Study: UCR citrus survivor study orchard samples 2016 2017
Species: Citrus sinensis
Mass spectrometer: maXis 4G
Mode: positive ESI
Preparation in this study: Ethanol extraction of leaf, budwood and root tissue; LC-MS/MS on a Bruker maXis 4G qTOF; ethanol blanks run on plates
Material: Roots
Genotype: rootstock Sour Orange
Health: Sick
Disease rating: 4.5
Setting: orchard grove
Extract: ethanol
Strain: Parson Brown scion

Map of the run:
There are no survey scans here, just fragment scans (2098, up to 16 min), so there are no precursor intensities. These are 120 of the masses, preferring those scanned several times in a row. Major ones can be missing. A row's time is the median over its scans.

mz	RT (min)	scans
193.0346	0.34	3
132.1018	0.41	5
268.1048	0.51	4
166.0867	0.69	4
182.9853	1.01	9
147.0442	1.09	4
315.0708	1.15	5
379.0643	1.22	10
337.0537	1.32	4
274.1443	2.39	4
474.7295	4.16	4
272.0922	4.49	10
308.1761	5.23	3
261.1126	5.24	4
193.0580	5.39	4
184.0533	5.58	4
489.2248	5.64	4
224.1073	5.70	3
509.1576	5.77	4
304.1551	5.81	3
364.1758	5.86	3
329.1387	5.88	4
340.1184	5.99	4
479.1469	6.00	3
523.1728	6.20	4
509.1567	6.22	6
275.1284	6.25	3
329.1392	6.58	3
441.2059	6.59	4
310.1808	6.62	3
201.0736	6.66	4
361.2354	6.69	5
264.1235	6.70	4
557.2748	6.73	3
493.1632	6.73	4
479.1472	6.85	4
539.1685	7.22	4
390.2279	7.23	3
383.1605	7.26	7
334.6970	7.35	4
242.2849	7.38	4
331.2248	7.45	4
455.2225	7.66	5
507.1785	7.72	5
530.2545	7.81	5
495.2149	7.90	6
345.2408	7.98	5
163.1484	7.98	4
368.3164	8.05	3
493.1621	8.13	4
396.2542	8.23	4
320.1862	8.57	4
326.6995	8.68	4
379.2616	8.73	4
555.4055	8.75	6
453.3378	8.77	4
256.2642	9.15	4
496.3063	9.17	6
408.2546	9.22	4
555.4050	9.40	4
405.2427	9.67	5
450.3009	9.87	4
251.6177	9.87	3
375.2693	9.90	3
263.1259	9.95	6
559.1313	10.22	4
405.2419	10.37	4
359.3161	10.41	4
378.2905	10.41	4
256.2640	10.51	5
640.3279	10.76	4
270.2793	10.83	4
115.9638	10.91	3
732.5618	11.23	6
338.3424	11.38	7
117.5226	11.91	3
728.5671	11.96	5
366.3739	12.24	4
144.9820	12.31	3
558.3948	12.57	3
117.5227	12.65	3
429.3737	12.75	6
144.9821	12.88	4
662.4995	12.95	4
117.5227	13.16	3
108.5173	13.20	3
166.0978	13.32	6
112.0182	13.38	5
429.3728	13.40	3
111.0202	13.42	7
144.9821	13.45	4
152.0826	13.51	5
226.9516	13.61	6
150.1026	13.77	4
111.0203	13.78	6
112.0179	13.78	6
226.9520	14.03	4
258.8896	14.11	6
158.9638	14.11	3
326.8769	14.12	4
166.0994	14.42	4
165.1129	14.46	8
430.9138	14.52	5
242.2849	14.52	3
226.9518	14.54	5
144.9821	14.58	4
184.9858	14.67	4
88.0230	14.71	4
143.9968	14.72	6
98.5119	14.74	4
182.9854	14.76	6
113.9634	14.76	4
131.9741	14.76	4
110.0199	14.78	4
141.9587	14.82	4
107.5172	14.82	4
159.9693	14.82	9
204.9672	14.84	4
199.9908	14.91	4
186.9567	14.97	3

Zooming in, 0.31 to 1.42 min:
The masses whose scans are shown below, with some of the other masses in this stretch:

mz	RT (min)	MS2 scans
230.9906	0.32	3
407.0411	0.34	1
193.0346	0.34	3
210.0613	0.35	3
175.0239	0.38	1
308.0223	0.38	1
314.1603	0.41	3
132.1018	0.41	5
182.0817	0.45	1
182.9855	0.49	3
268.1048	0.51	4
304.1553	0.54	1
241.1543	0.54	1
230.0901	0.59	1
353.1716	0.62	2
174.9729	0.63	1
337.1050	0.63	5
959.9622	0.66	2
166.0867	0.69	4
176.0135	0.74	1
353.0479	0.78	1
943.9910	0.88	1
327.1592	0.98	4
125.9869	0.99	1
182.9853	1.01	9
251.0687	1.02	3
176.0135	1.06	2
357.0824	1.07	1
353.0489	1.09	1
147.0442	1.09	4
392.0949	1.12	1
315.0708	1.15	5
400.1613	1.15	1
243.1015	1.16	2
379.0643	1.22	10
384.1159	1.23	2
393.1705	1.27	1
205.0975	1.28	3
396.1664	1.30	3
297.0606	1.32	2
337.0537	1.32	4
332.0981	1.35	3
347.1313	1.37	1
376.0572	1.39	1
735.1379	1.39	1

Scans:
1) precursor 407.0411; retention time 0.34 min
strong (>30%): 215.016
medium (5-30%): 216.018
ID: [2M+Na]+ of C6H8O7, probably Citric acid, O=C(O)CC(O)(CC(=O)O)C(=O)O. Class: Carboxylic acids and derivatives. This ion alone may not settle the call.

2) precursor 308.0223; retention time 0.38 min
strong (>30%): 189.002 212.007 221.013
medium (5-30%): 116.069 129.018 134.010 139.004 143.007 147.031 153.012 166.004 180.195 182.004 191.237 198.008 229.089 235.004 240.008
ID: Formula: undetermined. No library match.

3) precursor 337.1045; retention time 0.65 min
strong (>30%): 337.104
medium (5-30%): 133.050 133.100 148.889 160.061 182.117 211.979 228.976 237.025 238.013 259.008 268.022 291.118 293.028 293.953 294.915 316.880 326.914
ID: Ion formula C18H18NaO5+; adduct and structure open. This ion alone may not settle the call.

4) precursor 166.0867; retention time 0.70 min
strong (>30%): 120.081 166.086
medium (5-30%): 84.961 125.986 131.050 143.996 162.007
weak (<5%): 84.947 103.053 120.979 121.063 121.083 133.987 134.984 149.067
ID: C9H11NO2, seen as [M+H]+; assigned to Phenylalanine, NC(Cc1ccccc1)C(=O)O. Class: Carboxylic acids and derivatives. A better scan would help confirm this.
Peak formulas, by exact mass: 103.053 C8H7+ (CH5NO2 lost) | 120.081 C8H10N+ phenylalanine immonium | 131.050 C9H7O+ (H2O + NH3 lost) | 166.086 C9H12NO2+ precursor
Ranked candidates for C9H11NO2 [M+H]+: Phenylalanine, NC(Cc1ccccc1)C(=O)O 0.92 | other 0.08

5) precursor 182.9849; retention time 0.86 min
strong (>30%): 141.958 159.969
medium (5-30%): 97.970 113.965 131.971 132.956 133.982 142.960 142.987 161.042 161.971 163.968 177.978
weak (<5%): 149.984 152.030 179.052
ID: Reads as inorganic or metal-containing ion.

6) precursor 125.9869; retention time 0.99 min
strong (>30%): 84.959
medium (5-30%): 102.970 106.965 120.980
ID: Likely calcium adduct ion: CaC3H4NO2+.

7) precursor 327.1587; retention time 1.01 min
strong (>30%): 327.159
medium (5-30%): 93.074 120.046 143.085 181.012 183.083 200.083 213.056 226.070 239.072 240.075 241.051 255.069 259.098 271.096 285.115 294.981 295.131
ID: Likely formula C20H22O4 ([M+H]+, ion C20H23O4+).

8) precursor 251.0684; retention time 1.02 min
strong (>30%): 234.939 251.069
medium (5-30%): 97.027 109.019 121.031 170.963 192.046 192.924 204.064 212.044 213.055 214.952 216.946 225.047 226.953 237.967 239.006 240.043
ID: Ion formula C14H12NaO3+; adduct and structure open. This ion alone may not settle the call.

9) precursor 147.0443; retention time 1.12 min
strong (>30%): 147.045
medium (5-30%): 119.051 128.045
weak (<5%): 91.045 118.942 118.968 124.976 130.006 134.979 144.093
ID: Ion formula C9H7O2+; adduct and structure open. A better scan would help confirm this.

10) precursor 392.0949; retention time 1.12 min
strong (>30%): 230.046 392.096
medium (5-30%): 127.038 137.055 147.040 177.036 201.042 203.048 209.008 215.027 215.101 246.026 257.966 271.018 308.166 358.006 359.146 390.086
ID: Ion formula C16H19NNaO9+; adduct and structure open. A better scan would help confirm this.

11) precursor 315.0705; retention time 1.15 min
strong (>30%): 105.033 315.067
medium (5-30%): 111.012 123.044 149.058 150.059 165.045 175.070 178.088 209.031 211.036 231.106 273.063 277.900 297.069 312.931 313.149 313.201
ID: Likely formula C14H10N4O5 ([M+H]+, ion C14H11N4O5+). A better scan would help confirm this.
Peak formulas, by exact mass: 105.033 C7H5O+ | 123.044 C7H7O2+ | 209.031 C7H5N4O4+ | 211.036 C8H7N2O5+

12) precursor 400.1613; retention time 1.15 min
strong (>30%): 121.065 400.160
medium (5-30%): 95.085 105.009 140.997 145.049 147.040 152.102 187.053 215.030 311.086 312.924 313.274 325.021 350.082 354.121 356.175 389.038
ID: Ion formula C18H26NO9+; adduct and structure open. A better scan would help confirm this.

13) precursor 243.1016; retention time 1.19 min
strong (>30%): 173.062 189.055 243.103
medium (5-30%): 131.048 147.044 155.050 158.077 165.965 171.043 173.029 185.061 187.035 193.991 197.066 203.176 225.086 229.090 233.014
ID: Ion formula C15H15O3+; adduct and structure open.

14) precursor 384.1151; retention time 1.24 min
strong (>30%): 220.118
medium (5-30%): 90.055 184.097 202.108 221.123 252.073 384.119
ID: [M+H]+ of C14H17N5O8, probably S-N6-succinyladenosine, O=C(O)CC(Nc1ncnc2c1ncn2C1OC(CO)C(O)C1O)C(=O)O.
Peak formulas, by exact mass: 90.055 C3H8NO2+ | 184.097 C9H14NO3+ | 252.073 C9H10N5O4+ from *n1cnc2c(NC(CC(=O)O)C(=O)O)ncnc21
Ranked candidates for C14H17N5O8 [M+H]+: S-N6-succinyladenosine, O=C(O)CC(Nc1ncnc2c1ncn2C1OC(CO)C(O)C1O)C(=O)O 0.71 | other 0.29

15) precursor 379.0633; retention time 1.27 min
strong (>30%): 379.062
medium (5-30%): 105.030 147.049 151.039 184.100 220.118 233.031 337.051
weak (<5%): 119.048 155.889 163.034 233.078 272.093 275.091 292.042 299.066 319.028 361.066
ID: Ion formula probably C15H16NaO10+. A better scan would help confirm this.

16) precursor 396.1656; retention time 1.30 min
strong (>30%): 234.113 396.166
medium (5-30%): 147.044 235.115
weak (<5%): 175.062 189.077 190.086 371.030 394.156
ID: Likely formula C19H25NO8 ([M+H]+, ion C19H26NO8+).
Peak formulas, by exact mass: 147.044 C9H7O2+ | 189.077 C8H13O5+ | 190.086 C11H12NO2+ | 234.113 C13H16NO3+ | 396.166 C19H26NO8+ precursor
Ranked candidates for C19H25NO8 [M+H]+: CC(O)Cc1cc(=O)c2cc(OC3OC(CO)C(O)C(O)C3O)ccc2n1C (in silico) 0.12 | other 0.88

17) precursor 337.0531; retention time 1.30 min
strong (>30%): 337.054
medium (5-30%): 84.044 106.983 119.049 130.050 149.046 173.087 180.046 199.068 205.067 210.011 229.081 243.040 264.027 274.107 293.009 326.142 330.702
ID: Ion formula C13H14NaO9+; adduct and structure open. This ion alone may not settle the call.

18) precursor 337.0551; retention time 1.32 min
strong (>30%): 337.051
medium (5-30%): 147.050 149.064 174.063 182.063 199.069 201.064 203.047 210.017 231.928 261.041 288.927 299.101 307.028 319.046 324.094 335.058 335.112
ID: Ion formula C13H14NaO9+; adduct and structure open. This ion alone may not settle the call.

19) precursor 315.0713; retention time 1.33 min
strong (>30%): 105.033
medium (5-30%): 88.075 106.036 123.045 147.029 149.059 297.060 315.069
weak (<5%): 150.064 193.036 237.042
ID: [M+H]+ of C13H14O9; best candidate, uncertain: 2-benzoyloxy-3,4,5-trihydroxyhexanedioic acid, O=C(OC(C(=O)O)C(O)C(O)C(O)C(=O)O)c1ccccc1.
Peak formulas, by exact mass: 105.033 C7H5O+ | 123.045 C7H7O2+ | 147.029 C5H7O5+ | 149.059 C9H9O2+ | 297.060 C13H13O8+ (H2O lost) | 315.069 C13H15O9+ precursor
Ranked candidates for C13H14O9 [M+H]+: 2-benzoyloxy-3,4,5-trihydroxyhexanedioic acid, O=C(OC(C(=O)O)C(O)C(O)C(O)C(=O)O)c1ccccc1 0.60 | other 0.40

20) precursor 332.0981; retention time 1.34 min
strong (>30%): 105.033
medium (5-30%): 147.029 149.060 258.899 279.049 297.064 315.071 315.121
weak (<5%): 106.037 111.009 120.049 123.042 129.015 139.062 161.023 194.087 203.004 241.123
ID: Likely formula C13H14O9 ([M+NH4]+, ion C13H18NO9+). A better scan would help confirm this.
Peak formulas, by exact mass: 105.033 C7H5O+ | 111.009 C5H3O3+ | 147.029 C5H7O5+ | 149.060 C9H9O2+ | 161.023 C9H5O3+ | 279.049 C13H11O7+ (2 H2O + NH3 lost) | 315.071 C13H15O9+ (NH3 lost)
Ranked candidates for C13H14O9 [M+NH4]+: 2-benzoyloxy-3,4,5-trihydroxyhexanedioic acid, O=C(OC(C(=O)O)C(O)C(O)C(O)C(=O)O)c1ccccc1 0.45 | O=C(OC(C(O)C(=O)O)C(O)C(O)C(=O)O)c1ccccc1 (in silico) 0.04 | other 0.51

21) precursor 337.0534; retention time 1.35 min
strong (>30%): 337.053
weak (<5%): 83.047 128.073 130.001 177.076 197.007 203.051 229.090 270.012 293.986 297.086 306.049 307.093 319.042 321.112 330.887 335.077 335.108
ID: Appears at about the same time as scan 20, and together they fit one molecule, C13H14O9, as [M+NH4]+ there and [M+Na]+ here. So this ion is probably C13H14NaO9+.

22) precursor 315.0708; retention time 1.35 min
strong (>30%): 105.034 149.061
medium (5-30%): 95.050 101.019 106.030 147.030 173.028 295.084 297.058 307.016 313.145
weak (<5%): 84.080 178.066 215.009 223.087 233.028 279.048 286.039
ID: Ion formula probably C13H15O9+. A better scan would help confirm this.
Peak formulas, by exact mass: 95.050 C6H7O+ | 105.034 C7H5O+ | 147.030 C5H7O5+ | 149.061 C9H9O2+ | 233.028 C8H9O8+ (C5H6O lost) | 279.048 C13H11O7+ (2 H2O lost) | 297.058 C13H13O8+ (H2O lost)

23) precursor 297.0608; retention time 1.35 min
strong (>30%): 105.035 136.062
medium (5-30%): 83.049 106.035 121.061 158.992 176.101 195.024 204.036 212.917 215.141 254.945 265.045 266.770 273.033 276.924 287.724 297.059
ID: Appears at about the same time as scan 20, and the two masses fit one molecule, C13H14O9, as [M+NH4]+ there and [M+H-H2O]+ here. The ion is then C13H13O8+.

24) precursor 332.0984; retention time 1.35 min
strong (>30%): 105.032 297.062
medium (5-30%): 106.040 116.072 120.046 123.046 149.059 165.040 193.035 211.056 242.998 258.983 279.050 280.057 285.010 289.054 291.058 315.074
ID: Likely formula C13H14O9 ([M+NH4]+, ion C13H18NO9+). A better scan would help confirm this.
Peak formulas, by exact mass: 105.032 C7H5O+ | 149.059 C9H9O2+ | 165.040 C5H9O6+ | 193.035 C6H9O7+ | 279.050 C13H11O7+ (2 H2O + NH3 lost) | 289.054 C11H13O9+ (C2H5N lost) | 297.062 C13H13O8+ (H2O + NH3 lost)
Ranked candidates for C13H14O9 [M+NH4]+: 2-benzoyloxy-3,4,5-trihydroxyhexanedioic acid, O=C(OC(C(=O)O)C(O)C(O)C(O)C(=O)O)c1ccccc1 0.40 | O=C(OC(C(O)C(=O)O)C(O)C(O)C(=O)O)c1ccccc1 (in silico) 0.03 | other 0.57

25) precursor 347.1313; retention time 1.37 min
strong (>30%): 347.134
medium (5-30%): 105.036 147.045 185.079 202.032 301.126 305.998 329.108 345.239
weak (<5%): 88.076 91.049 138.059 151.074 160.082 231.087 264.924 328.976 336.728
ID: Ion formula probably C15H23O9+. A better scan would help confirm this.

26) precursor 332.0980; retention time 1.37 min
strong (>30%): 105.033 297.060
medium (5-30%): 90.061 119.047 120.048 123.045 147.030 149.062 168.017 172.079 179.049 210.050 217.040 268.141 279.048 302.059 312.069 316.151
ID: Likely formula C13H14O9 ([M+NH4]+, ion C13H18NO9+). A better scan would help confirm this.
Peak formulas, by exact mass: 105.033 C7H5O+ | 123.045 C7H7O2+ | 147.030 C5H7O5+ | 279.048 C13H11O7+ (2 H2O + NH3 lost) | 297.060 C13H13O8+ (H2O + NH3 lost)
Ranked candidates for C13H14O9 [M+NH4]+: 2-benzoyloxy-3,4,5-trihydroxyhexanedioic acid, O=C(OC(C(=O)O)C(O)C(O)C(O)C(=O)O)c1ccccc1 0.45 | O=C(OC(C(O)C(=O)O)C(O)C(O)C(=O)O)c1ccccc1 (in silico) 0.04 | other 0.51

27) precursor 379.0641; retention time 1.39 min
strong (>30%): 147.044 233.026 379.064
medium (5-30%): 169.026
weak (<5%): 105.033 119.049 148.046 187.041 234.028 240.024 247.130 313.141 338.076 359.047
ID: [M+Na]+ of C15H16O10; best candidate, uncertain: Coumaroyl + C6H9O8, O=C(C=Cc1ccc(O)cc1)OC(C(=O)O)C(O)C(O)C(O)C(=O)O.
Peak formulas, by exact mass: 105.033 C7H5O+ | 119.049 C8H7O+ | 147.044 C9H7O2+ | 169.026 C9H6NaO2+ | 233.026 C6H10NaO8+ | 379.064 C15H16NaO10+ precursor
Ranked candidates for C15H16O10 [M+Na]+: Coumaroyl + C6H9O8, O=C(C=Cc1ccc(O)cc1)OC(C(=O)O)C(O)C(O)C(O)C(=O)O 0.63 | other 0.37

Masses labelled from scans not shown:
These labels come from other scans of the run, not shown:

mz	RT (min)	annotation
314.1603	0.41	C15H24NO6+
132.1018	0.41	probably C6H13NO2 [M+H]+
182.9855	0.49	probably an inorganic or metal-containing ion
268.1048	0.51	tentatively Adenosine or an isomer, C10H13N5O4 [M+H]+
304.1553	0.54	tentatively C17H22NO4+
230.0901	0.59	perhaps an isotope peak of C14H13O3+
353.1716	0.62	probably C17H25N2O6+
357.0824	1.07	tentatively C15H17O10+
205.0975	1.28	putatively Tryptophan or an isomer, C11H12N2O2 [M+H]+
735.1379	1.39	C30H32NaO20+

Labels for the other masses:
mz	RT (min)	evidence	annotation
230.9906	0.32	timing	probably [M+K]+ of the molecule that gives 407.0411 (likely Citric acid)
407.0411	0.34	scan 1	likely Citric acid, C6H8O7 [2M+Na]+
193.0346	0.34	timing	probably [M+H]+ of the molecule that gives 407.0411 (likely Citric acid)
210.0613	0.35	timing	probably [M+NH4]+ of the molecule that gives 407.0411 (likely Citric acid)
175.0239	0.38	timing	probably [M+H-H2O]+ of the molecule that gives 407.0411 (likely Citric acid)
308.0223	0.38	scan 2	not assigned
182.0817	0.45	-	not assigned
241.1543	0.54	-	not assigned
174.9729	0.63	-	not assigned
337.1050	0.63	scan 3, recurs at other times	probably C18H18NaO5+ (perhaps background, or a peak's tail)
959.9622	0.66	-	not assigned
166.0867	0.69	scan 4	likely Phenylalanine, C9H11NO2 [M+H]+
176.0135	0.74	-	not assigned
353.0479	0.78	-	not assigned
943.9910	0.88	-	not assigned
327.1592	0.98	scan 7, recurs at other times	probably C20H22O4 [M+H]+ (perhaps background, or a peak's tail)
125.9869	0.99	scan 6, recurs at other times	probably a calcium adduct ion (perhaps background, or a peak's tail)
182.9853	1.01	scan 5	probably an inorganic or metal-containing ion
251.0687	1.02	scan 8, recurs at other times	probably C14H12NaO3+ (perhaps background, or a peak's tail)
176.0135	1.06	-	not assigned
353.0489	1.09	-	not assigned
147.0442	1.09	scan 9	probably C9H7O2+
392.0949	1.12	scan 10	probably C16H19NNaO9+
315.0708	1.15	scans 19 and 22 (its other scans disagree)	tentatively 2-benzoyloxy-3,4,5-trihydroxyhexanedioic acid, C13H14O9 [M+H]+
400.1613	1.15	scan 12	probably C18H26NO9+
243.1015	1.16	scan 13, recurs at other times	probably C15H15O3+ (perhaps background, or a peak's tail)
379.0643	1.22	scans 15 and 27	tentatively Coumaroyl + C6H9O8, C15H16O10 [M+Na]+
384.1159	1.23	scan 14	likely S-N6-succinyladenosine, C14H17N5O8 [M+H]+
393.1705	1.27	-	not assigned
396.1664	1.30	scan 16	probably C19H25NO8 [M+H]+
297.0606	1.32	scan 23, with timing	probably [M+H-H2O]+ of the molecule that gives 332.0981 (C13H14O9)
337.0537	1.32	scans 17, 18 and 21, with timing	probably [M+Na]+ of the molecule that gives 332.0981 (C13H14O9)
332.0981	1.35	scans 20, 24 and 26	probably C13H14O9 [M+NH4]+
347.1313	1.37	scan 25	tentatively C15H23O9+
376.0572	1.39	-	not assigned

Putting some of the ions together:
- At 0.34 min, 5 masses probably come from one molecule, likely Citric acid (C6H8O7): 407.0411 [2M+Na]+, 193.0346 [M+H]+, 210.0613 [M+NH4]+, 230.9906 [M+K]+ and 175.0239 [M+H-H2O]+.
- At 1.35 min, 3 masses probably come from one molecule, C13H14O9: 332.0981 [M+NH4]+, 337.0537 [M+Na]+ and 297.0606 [M+H-H2O]+.